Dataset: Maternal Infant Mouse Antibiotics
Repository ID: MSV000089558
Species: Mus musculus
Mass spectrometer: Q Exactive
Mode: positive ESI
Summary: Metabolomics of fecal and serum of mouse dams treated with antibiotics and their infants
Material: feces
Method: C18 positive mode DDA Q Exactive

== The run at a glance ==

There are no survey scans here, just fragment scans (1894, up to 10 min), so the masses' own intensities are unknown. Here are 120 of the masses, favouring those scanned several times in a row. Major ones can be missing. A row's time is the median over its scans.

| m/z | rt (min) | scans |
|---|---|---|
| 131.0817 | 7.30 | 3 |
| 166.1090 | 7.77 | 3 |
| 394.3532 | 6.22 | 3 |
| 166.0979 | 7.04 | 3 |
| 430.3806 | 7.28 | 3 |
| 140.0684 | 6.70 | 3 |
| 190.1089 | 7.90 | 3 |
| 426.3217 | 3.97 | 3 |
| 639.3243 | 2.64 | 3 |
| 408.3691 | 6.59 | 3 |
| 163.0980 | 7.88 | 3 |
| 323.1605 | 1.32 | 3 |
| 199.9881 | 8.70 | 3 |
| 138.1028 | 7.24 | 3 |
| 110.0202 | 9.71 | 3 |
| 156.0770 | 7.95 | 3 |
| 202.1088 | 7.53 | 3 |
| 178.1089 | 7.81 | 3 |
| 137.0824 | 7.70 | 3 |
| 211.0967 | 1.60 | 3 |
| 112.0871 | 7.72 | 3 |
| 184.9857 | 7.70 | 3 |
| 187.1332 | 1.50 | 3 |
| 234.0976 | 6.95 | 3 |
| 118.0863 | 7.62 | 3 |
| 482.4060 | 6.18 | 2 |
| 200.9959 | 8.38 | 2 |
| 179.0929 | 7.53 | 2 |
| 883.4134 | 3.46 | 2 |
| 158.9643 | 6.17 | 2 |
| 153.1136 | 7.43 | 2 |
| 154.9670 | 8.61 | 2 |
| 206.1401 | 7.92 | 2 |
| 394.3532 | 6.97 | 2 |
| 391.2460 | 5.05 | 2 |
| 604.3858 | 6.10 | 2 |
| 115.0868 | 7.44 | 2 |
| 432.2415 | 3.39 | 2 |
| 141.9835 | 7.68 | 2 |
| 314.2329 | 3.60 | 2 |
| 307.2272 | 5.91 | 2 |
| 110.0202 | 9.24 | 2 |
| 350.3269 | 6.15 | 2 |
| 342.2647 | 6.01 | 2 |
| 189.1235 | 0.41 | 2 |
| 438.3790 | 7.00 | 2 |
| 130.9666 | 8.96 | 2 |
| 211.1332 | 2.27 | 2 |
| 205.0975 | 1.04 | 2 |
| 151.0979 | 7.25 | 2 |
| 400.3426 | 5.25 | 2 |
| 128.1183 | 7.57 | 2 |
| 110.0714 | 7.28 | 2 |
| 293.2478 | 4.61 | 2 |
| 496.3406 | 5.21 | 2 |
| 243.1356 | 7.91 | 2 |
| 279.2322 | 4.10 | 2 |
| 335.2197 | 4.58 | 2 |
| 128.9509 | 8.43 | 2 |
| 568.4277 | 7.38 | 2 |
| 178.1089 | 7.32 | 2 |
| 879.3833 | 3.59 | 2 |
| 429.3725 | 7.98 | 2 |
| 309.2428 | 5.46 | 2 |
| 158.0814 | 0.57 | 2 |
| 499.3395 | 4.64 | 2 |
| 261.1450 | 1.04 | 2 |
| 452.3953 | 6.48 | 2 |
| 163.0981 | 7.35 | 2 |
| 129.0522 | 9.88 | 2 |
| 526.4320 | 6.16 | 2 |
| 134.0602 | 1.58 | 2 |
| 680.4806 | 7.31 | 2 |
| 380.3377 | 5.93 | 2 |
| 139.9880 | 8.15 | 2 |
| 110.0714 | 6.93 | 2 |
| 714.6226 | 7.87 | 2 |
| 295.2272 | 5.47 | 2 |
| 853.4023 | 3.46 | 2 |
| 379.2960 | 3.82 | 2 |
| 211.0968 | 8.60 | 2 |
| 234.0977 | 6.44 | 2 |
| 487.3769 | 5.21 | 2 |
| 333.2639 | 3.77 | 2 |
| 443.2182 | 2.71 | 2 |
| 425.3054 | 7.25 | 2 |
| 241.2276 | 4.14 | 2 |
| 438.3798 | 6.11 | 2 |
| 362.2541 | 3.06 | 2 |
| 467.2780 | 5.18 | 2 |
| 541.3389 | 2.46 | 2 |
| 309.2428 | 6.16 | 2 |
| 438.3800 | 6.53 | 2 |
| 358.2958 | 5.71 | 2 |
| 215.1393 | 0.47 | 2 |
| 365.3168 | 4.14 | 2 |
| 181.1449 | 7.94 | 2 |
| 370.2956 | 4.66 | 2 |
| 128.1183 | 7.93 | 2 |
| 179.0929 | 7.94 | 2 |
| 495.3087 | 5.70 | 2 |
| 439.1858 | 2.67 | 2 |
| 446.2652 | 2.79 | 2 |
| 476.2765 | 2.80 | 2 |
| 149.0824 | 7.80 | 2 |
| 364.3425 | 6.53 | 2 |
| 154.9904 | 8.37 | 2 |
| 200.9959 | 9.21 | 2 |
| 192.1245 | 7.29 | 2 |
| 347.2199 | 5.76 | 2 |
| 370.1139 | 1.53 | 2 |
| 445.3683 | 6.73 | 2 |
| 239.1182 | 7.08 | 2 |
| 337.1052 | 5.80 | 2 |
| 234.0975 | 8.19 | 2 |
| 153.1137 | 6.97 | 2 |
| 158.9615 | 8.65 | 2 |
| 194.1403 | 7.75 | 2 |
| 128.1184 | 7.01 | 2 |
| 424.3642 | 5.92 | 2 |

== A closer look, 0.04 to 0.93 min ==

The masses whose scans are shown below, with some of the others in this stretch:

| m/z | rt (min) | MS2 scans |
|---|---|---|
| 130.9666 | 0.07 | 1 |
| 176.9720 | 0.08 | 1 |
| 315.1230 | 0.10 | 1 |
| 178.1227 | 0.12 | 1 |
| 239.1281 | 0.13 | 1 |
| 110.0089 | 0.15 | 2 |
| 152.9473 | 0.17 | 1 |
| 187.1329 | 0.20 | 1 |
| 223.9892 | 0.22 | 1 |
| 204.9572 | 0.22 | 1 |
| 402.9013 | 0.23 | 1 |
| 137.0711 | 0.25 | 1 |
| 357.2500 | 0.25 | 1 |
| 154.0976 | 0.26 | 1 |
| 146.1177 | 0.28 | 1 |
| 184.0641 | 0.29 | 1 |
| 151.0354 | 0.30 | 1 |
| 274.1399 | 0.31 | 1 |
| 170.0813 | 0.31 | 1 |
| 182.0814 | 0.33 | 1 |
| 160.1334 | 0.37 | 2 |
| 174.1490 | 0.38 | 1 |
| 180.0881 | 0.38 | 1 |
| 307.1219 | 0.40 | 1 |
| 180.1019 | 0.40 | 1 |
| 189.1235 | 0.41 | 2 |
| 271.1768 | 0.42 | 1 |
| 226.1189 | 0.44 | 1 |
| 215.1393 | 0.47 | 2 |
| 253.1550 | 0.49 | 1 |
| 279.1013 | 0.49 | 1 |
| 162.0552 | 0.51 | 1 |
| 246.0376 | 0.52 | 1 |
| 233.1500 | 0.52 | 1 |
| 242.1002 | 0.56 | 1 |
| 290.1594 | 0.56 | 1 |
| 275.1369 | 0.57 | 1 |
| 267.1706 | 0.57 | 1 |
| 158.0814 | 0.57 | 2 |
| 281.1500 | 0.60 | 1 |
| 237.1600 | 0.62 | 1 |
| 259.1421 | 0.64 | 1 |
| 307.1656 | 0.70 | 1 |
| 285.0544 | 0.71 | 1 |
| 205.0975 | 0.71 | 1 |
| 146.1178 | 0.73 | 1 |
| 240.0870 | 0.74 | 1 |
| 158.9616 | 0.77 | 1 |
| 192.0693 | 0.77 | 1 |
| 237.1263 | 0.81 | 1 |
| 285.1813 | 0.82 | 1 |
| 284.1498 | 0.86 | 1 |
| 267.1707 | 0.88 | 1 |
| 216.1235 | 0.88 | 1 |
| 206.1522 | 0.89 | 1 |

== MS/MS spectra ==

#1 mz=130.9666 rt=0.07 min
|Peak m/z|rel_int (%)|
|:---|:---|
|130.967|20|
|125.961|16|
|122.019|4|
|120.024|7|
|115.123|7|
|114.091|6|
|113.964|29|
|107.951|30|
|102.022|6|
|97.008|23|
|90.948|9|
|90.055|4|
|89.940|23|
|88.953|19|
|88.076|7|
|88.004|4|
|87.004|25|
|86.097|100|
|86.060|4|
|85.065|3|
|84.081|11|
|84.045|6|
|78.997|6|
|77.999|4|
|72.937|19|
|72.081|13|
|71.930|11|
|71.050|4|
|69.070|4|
Reads as iron adduct ion (FeC2H5NO2+).

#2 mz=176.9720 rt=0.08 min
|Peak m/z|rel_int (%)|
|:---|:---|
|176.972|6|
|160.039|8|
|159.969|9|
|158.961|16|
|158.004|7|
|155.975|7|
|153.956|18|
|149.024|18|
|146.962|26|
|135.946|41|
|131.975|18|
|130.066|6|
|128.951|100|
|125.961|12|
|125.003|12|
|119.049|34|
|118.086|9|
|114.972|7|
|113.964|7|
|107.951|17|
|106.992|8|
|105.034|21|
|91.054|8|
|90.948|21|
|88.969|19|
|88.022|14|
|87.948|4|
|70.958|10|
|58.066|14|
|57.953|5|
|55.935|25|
Likely inorganic or metal-containing ion.

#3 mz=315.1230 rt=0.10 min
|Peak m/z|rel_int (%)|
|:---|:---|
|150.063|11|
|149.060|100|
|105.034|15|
Likely Diethylene glycol dibenzoate, O=C(OCCOCCOC(=O)c1ccccc1)c1ccccc1 (C18H18O5, [M+H]+).
Structure candidates for C18H18O5 [M+H]+, most likely first:
Diethylene glycol dibenzoate, O=C(OCCOCCOC(=O)c1ccccc1)c1ccccc1: 84%
something else: 16%
Peak assignments:
105.034 = C7H5O+ benzoyl
149.060 = C9H9O2+ loss of C9H10O3

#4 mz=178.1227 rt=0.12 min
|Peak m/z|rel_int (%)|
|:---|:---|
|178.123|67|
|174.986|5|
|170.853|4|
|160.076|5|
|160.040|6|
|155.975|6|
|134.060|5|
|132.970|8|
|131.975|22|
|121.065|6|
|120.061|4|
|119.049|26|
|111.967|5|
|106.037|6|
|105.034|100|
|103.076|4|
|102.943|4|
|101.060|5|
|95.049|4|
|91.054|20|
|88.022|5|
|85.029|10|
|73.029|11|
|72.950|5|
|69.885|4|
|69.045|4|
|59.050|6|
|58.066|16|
Tentative composition C11H16NO+. May be an in-source fragment.
Peak assignments:
58.066 = C3H8N+ loss of C8H8O
59.050 = C3H7O+ loss of C8H9N
91.054 = C7H7+ loss of C4H9NO
95.049 = C6H7O+ loss of C5H9N
105.034 = C7H5O+ loss of C4H11N
119.049 = C8H7O+ loss of C3H9N
121.065 = C8H9O+ loss of C3H7N
134.060 = C8H8NO+ loss of C3H8
178.123 = C11H16NO+ (precursor)

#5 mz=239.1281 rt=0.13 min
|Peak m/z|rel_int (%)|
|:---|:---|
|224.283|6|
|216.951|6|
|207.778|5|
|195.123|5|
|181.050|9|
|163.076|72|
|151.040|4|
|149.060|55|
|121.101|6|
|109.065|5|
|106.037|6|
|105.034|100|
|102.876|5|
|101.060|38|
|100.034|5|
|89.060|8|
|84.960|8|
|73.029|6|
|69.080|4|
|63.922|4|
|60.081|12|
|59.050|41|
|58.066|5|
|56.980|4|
Tentative composition C13H19O4+.
Peak assignments:
59.050 = C3H7O+ loss of C10H12O3
73.029 = C3H5O2+ loss of C10H14O2
89.060 = C4H9O2+ loss of C9H10O2
101.060 = C5H9O2+ loss of C8H10O2
105.034 = C7H5O+ loss of C6H14O3
109.065 = C7H9O+ loss of C6H10O3
121.101 = C9H13+ loss of C4H6O4
149.060 = C9H9O2+ loss of C4H10O2
163.076 = C10H11O2+ loss of C3H8O2
181.050 = C9H9O4+ loss of C4H10

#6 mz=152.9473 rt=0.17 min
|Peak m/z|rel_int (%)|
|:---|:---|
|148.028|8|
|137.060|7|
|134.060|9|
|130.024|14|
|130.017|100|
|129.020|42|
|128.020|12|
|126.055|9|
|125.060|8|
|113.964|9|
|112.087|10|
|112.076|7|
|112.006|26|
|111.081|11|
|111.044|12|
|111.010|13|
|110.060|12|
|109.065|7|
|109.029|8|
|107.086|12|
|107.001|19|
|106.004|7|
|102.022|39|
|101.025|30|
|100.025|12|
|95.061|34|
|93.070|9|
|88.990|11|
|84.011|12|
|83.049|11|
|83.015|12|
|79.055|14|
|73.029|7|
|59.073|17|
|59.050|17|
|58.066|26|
Unknown.

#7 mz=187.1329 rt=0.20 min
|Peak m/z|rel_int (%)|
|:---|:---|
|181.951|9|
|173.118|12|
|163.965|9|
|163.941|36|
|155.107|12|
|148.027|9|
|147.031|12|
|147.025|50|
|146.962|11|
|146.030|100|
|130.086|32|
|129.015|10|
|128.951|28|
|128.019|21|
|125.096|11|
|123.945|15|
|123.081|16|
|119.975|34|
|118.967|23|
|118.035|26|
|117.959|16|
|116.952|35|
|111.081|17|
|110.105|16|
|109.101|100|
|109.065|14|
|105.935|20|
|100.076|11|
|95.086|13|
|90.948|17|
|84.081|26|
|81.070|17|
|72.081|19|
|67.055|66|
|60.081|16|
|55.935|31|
Neutral losses: CH4O to 155.107. Fragments with one fitting formula: 173.118 C9H17O3+, 155.107 C9H15O2+, 130.086 C6H12NO2+, 125.096 C8H13O+, 111.081 C7H11O+, 109.101 C8H13+, 95.086 C7H11+, 81.070 C6H9+, 67.055 C5H7+.

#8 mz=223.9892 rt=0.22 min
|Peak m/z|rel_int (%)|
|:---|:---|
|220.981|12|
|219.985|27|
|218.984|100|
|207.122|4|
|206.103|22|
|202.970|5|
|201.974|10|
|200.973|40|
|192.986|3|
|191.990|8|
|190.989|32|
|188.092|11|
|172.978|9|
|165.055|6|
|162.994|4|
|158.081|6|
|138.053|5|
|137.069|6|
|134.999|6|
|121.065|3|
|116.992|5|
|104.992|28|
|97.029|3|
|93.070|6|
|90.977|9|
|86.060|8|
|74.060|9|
Unassigned.

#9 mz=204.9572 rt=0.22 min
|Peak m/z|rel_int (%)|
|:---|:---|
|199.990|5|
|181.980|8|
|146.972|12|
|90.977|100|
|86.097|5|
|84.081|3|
Likely inorganic or metal-containing ion. This scan alone may not settle the call.

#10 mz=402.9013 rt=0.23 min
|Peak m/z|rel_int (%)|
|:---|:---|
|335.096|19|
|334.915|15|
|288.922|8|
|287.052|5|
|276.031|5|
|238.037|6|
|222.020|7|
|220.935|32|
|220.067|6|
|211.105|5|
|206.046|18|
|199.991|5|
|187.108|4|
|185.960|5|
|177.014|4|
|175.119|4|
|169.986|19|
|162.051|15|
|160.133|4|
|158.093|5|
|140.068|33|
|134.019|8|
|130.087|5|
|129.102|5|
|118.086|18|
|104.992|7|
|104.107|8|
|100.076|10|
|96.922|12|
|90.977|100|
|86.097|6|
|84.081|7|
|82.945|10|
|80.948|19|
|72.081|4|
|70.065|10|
Likely inorganic or metal-containing ion. This scan alone may not settle the call.

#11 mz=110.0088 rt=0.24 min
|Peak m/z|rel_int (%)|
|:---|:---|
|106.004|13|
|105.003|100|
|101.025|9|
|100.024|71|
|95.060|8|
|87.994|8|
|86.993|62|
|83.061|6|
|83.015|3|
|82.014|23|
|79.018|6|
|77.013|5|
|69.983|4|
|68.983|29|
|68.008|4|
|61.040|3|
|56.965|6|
Reads as magnesium adduct ion (MgC3H4NO2+).

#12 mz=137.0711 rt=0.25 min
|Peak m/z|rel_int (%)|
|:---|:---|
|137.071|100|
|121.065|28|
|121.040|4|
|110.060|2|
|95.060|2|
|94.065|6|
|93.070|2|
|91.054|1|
The ion is C7H9N2O+.

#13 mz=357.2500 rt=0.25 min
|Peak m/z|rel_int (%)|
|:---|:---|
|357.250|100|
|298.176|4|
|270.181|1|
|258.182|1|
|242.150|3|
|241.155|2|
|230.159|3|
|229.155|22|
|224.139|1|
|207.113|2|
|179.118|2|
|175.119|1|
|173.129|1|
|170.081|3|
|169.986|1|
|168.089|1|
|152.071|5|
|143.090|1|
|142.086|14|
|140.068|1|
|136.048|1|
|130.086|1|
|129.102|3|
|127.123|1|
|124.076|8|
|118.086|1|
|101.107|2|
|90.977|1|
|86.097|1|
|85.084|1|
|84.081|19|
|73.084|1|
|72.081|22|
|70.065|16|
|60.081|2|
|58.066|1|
Tentative composition C17H33N4O4+. This spectrum alone may not be enough to confirm it.
Peak assignments:
58.066 = C3H8N+
60.081 = C3H10N+
70.065 = C4H8N+
72.081 = C4H10N+
84.081 = C5H10N+
101.107 = C5H13N2+
124.076 = C7H10NO+
129.102 = C6H13N2O+
130.086 = C6H12NO2+
142.086 = C7H12NO2+
152.071 = C8H10NO2+
170.081 = C8H12NO3+ loss of C9H21N3O
173.129 = C8H17N2O2+ loss of C9H16N2O2
179.118 = C10H15N2O+ loss of C7H18N2O3
224.139 = C11H18N3O2+ loss of C6H15NO2
229.155 = C11H21N2O3+ loss of C6H12N2O
241.155 = C12H21N2O3+ loss of C5H12N2O
242.150 = C11H20N3O3+ loss of C6H13NO
298.176 = C14H24N3O4+ loss of C3H9N
357.250 = C17H33N4O4+ (precursor)

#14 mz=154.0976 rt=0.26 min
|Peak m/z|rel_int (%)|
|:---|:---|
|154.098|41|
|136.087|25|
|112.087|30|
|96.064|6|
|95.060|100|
Likely N-Acetylhistamine, CC(=O)NCCc1c[nH]cn1 (C7H11N3O, [M+H]+).
Structure candidates for C7H11N3O [M+H]+, most likely first:
N-Acetylhistamine, CC(=O)NCCc1c[nH]cn1: 88%
something else: 12%
Peak assignments:
95.060 = C5H7N2+ loss of C2H5NO
112.087 = C5H10N3+ loss of C2H2O
136.087 = C7H10N3+ loss of H2O
154.098 = C7H12N3O+ (precursor)

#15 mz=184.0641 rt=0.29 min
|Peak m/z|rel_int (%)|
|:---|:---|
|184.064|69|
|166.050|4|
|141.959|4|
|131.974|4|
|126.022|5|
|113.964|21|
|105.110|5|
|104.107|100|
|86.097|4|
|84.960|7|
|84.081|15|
Tentatively choline sulfate, C[N+](C)(C)CCOS(=O)(=O)[O-] (C5H13NO4S, [M+H]+). This spectrum alone may not be enough to confirm it.
Structure candidates for C5H13NO4S [M+H]+, most likely first:
choline sulfate, C[N+](C)(C)CCOS(=O)(=O)[O-]: 58%
something else: 42%
Peak assignments:
84.081 = C5H10N+
86.097 = C5H12N+ loss of H2O4S
104.107 = C5H14NO+ loss of SO3
126.022 = C2H8NO3S+ loss of C3H6O
184.064 = C5H14NO4S+ (precursor)

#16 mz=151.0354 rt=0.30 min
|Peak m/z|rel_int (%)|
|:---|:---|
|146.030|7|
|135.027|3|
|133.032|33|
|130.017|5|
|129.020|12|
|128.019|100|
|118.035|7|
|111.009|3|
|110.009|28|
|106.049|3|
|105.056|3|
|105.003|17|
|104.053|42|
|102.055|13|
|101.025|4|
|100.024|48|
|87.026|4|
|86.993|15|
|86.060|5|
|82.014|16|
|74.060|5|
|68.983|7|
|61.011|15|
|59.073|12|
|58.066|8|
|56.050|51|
Reads as magnesium adduct ion (MgC5H7N2O2+). This scan alone may not settle the call.

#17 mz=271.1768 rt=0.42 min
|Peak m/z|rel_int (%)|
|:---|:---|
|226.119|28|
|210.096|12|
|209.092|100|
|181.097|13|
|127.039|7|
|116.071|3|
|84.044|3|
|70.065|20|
Tentative composition C12H23N4O3+. This ion alone may not settle the call. Some main peaks are unassigned, so the spectrum may be mixed.

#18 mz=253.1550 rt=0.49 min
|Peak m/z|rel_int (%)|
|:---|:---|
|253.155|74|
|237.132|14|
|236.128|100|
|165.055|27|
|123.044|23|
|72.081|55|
Likely N-(4-aminobutyl)-3-(3,4-dihydroxyphenyl)propanimidic acid, NCCCCNC(=O)CCc1ccc(O)c(O)c1 (C13H20N2O3, [M+H]+).
Structure candidates for C13H20N2O3 [M+H]+, most likely first:
N-(4-aminobutyl)-3-(3,4-dihydroxyphenyl)propanimidic acid, NCCCCNC(=O)CCc1ccc(O)c(O)c1: 76%
something else: 24%
Peak assignments:
72.081 = C4H10N+ loss of C9H11NO3
123.044 = C7H7O2+ loss of C6H14N2O
165.055 = C9H9O3+ loss of C4H12N2
236.128 = C13H18NO3+ loss of NH3
253.155 = C13H21N2O3+ (precursor)

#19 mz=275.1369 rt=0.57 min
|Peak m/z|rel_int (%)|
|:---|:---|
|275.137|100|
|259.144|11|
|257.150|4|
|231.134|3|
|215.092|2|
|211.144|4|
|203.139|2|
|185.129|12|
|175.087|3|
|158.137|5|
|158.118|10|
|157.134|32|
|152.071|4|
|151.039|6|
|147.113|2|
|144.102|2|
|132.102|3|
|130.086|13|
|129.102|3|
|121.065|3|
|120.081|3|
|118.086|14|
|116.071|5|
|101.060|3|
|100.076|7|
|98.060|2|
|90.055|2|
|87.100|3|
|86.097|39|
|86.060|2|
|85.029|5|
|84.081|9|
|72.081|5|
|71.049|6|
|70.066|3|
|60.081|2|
Appears at about the same time as scan 18, and together they fit one molecule, C13H20N2O3, as [M+H]+ there and [M+Na]+ here. From this scan alone: Likely Glycero-3-phosphocholine, C[N+](C)(C)CCOP(=O)([O-])OCC(O)CO (C8H20NO6P, [M+NH4]+). This ion alone may not settle the call.
Peak assignments:
60.081 = C3H10N+ protonated trimethylamine
70.066 = C4H8N+
71.049 = C4H7O+
72.081 = C4H10N+
84.081 = C5H10N+
85.029 = C4H5O2+
86.060 = C4H8NO+
86.097 = C5H12N+
90.055 = C3H8NO2+
98.060 = C5H8NO+
100.076 = C5H10NO+
101.060 = C5H9O2+
116.071 = C5H10NO2+
118.086 = C5H12NO2+
120.081 = C8H10N+
121.065 = C8H9O+
129.102 = C6H13N2O+
130.086 = C6H12NO2+
132.102 = C6H14NO2+
144.102 = C7H14NO2+
147.113 = C6H15N2O2+
151.039 = C8H7O3+
275.137 = C8H24N2O6P+ (precursor)

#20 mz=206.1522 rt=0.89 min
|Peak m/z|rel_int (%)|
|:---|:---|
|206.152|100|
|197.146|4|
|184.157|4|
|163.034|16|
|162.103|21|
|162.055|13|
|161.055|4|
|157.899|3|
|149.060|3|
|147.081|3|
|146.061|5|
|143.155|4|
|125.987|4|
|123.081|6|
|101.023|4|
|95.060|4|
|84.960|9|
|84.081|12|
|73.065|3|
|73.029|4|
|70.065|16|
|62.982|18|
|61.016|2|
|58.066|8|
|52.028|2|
Fragments with one fitting formula: 162.103 C9H12N3+, 143.155 C8H19N2+, 123.081 C8H11O+, 84.081 C5H10N+, 73.065 C4H9O+, 73.029 C3H5O2+, 70.065 C4H8N+, 58.066 C3H8N+. Possible markers: 84.081 (lysine or pipecolate immonium), 70.065 (proline immonium).

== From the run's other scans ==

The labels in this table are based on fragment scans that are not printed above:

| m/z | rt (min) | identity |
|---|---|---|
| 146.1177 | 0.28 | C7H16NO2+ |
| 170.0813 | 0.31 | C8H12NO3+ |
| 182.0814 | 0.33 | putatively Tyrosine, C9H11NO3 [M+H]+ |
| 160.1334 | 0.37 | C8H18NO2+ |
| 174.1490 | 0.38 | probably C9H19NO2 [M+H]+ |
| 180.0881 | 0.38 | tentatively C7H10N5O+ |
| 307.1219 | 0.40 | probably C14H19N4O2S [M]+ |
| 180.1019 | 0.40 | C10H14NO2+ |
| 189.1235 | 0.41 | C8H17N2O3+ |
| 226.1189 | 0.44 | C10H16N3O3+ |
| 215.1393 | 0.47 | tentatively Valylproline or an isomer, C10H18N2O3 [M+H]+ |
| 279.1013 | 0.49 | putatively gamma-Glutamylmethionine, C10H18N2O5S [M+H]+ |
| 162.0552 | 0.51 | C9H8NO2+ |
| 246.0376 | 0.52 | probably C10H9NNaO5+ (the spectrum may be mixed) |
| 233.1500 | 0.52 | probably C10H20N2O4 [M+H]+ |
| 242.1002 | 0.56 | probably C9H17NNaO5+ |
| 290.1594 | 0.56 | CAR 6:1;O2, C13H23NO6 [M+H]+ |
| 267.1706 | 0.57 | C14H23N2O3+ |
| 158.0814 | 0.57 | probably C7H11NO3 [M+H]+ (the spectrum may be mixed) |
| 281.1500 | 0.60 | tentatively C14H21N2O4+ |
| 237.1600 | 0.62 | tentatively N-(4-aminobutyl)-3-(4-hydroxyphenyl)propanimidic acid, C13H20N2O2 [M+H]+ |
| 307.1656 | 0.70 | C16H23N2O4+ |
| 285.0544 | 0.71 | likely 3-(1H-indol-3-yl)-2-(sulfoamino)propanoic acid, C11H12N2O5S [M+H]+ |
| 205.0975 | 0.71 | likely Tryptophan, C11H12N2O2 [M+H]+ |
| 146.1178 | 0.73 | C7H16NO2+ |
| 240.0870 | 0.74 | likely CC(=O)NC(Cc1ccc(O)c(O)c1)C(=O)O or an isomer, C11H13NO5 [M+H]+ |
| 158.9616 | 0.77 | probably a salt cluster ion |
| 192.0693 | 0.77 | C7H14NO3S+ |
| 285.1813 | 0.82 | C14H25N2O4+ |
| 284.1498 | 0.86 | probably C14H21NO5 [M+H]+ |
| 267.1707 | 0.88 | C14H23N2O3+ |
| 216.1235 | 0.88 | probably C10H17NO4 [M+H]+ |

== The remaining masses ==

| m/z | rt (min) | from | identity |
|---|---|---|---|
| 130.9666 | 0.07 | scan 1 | probably an iron adduct ion |
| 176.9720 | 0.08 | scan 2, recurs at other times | probably an inorganic or metal-containing ion (perhaps background, or a peak's tail) |
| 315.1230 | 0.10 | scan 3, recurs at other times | likely Diethylene glycol dibenzoate, C18H18O5 [M+H]+, usually a lab contaminant (perhaps background, or a peak's tail) |
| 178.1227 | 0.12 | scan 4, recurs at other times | tentatively C11H16NO+ (perhaps background, or a peak's tail) |
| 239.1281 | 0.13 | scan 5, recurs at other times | tentatively C13H19O4+ (perhaps background, or a peak's tail) |
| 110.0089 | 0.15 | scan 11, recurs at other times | probably a magnesium adduct ion (perhaps background, or a peak's tail) |
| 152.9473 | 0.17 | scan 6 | unlabelled |
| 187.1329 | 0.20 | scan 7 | unlabelled |
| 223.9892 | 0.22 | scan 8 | unlabelled |
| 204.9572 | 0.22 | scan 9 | probably an inorganic or metal-containing ion |
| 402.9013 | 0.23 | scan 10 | probably an inorganic or metal-containing ion |
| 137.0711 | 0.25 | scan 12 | probably C7H9N2O+ |
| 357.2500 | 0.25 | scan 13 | tentatively C17H33N4O4+ |
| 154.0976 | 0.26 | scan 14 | likely N-Acetylhistamine, C7H11N3O [M+H]+ |
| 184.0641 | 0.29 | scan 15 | tentatively choline sulfate, C5H13NO4S [M+H]+ |
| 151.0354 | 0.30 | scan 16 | probably a magnesium adduct ion |
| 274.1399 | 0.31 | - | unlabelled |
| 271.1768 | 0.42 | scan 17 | tentatively C12H23N4O3+ (the spectrum may be mixed) |
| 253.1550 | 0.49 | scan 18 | likely N-(4-aminobutyl)-3-(3,4-dihydroxyphenyl)propanimidic acid, C13H20N2O3 [M+H]+ |
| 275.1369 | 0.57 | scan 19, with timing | likely Glycero-3-phosphocholine, C8H20NO6P [M+NH4]+, though it may just be [M+Na]+ of the molecule that gives 253.1550 (C13H20N2O3) |
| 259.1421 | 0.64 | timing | probably [M+Na]+ of the molecule that gives 237.1600 (C13H20N2O2) |
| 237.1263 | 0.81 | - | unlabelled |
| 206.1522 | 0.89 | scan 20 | unlabelled |

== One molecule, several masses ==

- At 0.62 min, 2 masses probably come from one molecule, tentatively N-(4-aminobutyl)-3-(4-hydroxyphenyl)propanimidic acid (C13H20N2O2): 237.1600 [M+H]+ and 259.1421 [M+Na]+.